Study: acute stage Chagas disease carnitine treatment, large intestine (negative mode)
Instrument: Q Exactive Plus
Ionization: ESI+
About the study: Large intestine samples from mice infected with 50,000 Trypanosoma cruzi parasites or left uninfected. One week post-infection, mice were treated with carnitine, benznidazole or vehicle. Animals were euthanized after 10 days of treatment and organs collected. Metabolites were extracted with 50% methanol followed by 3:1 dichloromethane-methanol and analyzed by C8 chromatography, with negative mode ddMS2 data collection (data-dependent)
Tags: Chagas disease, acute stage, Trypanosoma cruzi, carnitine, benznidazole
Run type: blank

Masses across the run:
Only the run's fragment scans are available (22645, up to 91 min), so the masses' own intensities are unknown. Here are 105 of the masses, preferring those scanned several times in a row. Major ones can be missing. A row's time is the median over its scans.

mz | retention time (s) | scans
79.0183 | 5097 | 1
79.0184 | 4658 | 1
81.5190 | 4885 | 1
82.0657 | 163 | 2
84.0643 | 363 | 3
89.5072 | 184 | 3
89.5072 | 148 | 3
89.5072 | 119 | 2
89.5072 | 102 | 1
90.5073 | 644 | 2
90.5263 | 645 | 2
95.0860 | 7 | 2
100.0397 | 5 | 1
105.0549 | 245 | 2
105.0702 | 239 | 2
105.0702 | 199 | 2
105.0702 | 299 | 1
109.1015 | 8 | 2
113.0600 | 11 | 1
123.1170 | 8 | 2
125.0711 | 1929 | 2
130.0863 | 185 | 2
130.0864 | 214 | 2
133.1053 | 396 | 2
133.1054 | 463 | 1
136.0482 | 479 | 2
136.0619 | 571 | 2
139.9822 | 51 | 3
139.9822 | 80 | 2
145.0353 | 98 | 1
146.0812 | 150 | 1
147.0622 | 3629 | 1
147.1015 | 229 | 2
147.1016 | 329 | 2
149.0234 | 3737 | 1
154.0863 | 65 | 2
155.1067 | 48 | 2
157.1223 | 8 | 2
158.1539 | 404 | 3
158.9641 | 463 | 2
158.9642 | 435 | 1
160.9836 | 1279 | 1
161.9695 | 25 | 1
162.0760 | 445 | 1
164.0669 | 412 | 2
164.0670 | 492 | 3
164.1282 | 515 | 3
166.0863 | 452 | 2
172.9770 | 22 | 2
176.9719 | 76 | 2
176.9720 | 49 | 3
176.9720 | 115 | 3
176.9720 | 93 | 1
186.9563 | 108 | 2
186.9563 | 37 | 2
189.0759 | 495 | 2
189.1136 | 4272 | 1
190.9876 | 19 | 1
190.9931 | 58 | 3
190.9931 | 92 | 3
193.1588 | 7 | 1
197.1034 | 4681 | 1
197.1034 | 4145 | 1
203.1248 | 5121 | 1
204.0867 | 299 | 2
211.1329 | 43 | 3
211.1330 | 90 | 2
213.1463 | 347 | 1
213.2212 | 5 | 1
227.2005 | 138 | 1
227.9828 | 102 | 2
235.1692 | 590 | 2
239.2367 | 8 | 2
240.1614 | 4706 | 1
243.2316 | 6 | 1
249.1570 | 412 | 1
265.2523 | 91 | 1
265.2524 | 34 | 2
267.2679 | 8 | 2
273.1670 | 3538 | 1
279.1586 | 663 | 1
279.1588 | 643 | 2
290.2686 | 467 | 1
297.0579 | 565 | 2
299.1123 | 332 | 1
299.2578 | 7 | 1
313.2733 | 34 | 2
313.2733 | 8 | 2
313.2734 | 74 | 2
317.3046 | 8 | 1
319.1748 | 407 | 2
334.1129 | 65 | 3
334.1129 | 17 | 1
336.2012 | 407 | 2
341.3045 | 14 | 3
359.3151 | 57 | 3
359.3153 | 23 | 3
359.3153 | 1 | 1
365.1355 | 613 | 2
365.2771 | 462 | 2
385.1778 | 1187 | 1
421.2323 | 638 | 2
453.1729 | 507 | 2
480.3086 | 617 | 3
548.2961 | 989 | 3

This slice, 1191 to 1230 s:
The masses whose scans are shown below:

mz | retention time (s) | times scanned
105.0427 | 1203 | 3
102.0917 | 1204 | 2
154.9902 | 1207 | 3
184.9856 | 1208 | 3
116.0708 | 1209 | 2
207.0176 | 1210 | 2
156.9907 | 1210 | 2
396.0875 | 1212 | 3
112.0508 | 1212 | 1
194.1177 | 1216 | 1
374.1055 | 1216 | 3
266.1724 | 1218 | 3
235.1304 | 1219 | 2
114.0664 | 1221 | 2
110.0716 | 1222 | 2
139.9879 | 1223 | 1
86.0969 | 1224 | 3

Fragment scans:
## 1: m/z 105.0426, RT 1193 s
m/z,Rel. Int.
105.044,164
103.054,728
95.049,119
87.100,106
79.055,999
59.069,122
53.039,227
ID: Formula: undetermined. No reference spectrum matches.

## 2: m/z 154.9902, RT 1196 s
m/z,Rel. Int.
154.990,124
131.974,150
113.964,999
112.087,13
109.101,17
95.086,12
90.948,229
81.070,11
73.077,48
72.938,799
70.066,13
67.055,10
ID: Reads as inorganic or metal-containing ion.

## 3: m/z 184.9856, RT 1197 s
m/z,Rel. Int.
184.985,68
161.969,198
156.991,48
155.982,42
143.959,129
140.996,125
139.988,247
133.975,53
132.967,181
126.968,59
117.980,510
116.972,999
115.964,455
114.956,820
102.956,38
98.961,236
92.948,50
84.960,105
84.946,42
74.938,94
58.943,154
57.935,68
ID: Reads as inorganic or metal-containing ion.

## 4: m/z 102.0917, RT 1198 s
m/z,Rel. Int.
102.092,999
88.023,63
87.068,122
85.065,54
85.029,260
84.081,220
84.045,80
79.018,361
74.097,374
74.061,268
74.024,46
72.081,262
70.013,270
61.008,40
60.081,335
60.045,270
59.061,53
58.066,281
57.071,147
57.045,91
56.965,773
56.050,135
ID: Tentative composition C5H12NO+.
Fragment ions:
  56.050 C3H6N+ (C2H6O lost)
  57.071 C4H9+ (CH3NO lost)
  58.066 C3H8N+ (C2H4O lost)
  60.045 C2H6NO+ (C3H6 lost)
  60.081 C3H10N+ (C2H2O lost)
  72.081 C4H10N+ (CH2O lost)
  74.061 C3H8NO+ (C2H4 lost)
  74.097 C4H12N+ (CO lost)
  84.081 C5H10N+ (H2O lost)
  85.065 C5H9O+ (NH3 lost)
  102.092 C5H12NO+ precursor

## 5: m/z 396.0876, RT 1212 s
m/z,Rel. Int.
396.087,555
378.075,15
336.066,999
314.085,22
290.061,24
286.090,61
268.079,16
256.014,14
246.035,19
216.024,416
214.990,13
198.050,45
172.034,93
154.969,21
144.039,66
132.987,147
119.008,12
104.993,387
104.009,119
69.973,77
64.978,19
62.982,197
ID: Precursor loses C2H4O2 to 336.066, C6H12O6 to 216.024. Formula: undetermined. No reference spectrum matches.

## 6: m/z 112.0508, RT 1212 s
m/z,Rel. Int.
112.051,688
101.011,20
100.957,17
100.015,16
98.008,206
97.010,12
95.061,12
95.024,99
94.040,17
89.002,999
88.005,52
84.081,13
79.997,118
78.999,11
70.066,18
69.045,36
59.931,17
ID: Tentative composition C4H6N3O+. Much of the strong signal is not assigned to this ion.

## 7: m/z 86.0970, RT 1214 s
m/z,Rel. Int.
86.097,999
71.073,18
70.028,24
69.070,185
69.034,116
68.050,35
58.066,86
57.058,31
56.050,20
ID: Precursor loses NH3 to 69.070, C2H4 to 58.066. Formula: undetermined. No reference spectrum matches.

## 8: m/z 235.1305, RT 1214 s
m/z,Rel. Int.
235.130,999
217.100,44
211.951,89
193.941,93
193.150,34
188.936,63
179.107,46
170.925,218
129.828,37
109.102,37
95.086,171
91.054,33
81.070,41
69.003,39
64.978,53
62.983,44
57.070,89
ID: Tentative composition C12H20NaO3+. This spectrum alone may not be enough to confirm it.

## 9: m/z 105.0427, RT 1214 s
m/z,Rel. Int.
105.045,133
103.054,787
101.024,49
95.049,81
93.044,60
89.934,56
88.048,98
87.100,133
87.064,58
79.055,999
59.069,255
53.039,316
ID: Formula: undetermined. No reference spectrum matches.

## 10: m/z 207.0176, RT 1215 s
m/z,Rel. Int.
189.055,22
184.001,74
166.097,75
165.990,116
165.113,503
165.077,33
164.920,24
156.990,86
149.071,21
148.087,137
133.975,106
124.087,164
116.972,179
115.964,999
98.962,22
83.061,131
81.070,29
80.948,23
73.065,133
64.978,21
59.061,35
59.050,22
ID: Low-mass fragments fit 83.061 C4H7N2+. Formula: undetermined. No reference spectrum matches.

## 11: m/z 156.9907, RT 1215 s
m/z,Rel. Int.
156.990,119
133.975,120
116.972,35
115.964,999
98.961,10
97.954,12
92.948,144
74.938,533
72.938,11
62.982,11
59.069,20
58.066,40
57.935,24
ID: Reads as inorganic or metal-containing ion.

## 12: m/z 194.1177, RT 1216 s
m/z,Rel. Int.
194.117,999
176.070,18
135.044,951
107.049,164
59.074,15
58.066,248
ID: [M]+ of C11H16NO2; best candidate, uncertain: (4-carboxyphenyl)methyl-trimethylazanium, C[N+](C)(C)Cc1ccc(C(=O)O)cc1.
Fragment ions:
  58.066 C3H8N+
  107.049 C7H7O+ (C4H9NO lost)
  135.044 C8H7O2+ (C3H9N lost)
  194.117 C11H16NO2+ precursor
Chance of each structure for C11H16NO2 [M]+:
  58% (4-carboxyphenyl)methyl-trimethylazanium, C[N+](C)(C)Cc1ccc(C(=O)O)cc1
  6% (3-carboxyphenyl)methyl-trimethylazanium, C[N+](C)(C)Cc1cccc(C(=O)O)c1
  36% none of these

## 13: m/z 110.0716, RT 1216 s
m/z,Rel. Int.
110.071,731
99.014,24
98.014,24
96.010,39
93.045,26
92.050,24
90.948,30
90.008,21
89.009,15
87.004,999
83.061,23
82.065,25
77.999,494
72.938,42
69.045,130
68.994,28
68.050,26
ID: Likely formula C5H7N3 ([M+H]+, ion C5H8N3+). Much of the strong signal is not assigned to this ion.

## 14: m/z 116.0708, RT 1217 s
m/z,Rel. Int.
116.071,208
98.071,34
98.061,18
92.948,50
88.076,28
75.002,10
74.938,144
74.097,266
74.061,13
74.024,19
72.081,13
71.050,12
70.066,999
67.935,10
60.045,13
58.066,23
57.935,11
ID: [M+H]+ of C5H9NO2, probably Proline, O=C(O)C1CCCN1. Likely class: Carboxylic acids and derivatives.
Fragment ions:
  70.066 C4H8N+ pyrrolinium (proline/pyrrolidine immonium)
  116.071 C5H10NO2+ precursor
Chance of each structure for C5H9NO2 [M+H]+:
  81% Proline, O=C(O)C1CCCN1
  3% 2-(prop-1-enylamino)acetic acid, CC=CNCC(=O)O
  16% none of these

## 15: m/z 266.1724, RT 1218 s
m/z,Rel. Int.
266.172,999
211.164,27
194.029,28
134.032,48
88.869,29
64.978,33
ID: The ion is C13H25NNaO3+. This ion alone may not settle the call.

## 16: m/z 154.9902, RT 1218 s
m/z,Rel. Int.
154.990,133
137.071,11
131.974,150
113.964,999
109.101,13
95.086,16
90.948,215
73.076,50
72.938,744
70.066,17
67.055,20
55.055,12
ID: Reads as inorganic or metal-containing ion.

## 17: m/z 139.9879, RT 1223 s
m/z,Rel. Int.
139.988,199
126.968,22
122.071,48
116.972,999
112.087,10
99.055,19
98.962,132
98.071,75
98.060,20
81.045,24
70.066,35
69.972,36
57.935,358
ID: Reads as inorganic or metal-containing ion. This scan alone may not settle the call.

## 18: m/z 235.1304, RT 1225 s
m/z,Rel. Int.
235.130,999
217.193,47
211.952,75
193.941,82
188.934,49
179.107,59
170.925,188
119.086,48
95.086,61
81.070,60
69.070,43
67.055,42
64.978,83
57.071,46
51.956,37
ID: Tentative composition C12H20NaO3+. This spectrum alone may not be enough to confirm it.

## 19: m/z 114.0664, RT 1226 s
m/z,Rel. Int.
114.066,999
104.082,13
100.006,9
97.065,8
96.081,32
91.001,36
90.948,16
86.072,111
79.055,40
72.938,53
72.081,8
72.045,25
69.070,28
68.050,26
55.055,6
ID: Tentatively Creatinine, CN1CC(=O)NC1=N or a related isomer (C4H7N3O, [M+H]+).

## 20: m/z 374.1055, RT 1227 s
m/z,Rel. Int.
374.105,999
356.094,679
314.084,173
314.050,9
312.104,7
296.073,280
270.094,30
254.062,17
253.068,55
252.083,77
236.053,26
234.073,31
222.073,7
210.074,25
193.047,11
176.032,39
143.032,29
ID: Likely formula C13H21NO10 ([M+Na]+, ion C13H21NNaO10+).

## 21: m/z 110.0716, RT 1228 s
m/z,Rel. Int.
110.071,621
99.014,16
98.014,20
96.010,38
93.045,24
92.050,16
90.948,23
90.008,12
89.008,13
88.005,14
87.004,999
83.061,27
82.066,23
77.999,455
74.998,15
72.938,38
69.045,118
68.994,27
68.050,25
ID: Likely formula C5H7N3 ([M+H]+, ion C5H8N3+). Much of the strong signal is not assigned to this ion.

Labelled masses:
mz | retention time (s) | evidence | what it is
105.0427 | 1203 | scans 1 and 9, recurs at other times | no label (perhaps background, or a peak's tail)
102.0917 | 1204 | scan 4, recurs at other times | tentatively C5H12NO+ (perhaps background, or a peak's tail)
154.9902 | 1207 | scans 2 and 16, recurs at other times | probably an inorganic or metal-containing ion (perhaps background, or a peak's tail)
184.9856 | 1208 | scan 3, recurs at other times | probably an inorganic or metal-containing ion (perhaps background, or a peak's tail)
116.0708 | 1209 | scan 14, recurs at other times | likely Proline, C5H9NO2 [M+H]+ (perhaps background, or a peak's tail)
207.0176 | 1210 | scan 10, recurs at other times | no label (perhaps background, or a peak's tail)
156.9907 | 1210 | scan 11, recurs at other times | probably an inorganic or metal-containing ion (perhaps background, or a peak's tail)
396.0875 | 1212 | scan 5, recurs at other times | no label (perhaps background, or a peak's tail)
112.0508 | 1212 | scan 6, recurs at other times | tentatively C4H6N3O+ (the spectrum may be mixed) (perhaps background, or a peak's tail)
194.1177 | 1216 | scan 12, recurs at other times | tentatively (4-carboxyphenyl)methyl-trimethylazanium, C11H16NO2 [M]+, usually a lab contaminant (perhaps background, or a peak's tail)
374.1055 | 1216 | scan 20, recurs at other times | probably C13H21NO10 [M+Na]+ (perhaps background, or a peak's tail)
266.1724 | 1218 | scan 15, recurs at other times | probably C13H25NNaO3+ (perhaps background, or a peak's tail)
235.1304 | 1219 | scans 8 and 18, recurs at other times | tentatively C12H20NaO3+ (perhaps background, or a peak's tail)
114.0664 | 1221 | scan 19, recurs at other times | tentatively Creatinine or an isomer, C4H7N3O [M+H]+ (perhaps background, or a peak's tail)
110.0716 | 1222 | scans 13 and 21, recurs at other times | probably C5H7N3 [M+H]+ (the spectrum may be mixed) (perhaps background, or a peak's tail)
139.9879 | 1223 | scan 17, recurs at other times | probably an inorganic or metal-containing ion (perhaps background, or a peak's tail)
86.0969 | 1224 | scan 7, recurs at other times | no label (perhaps background, or a peak's tail)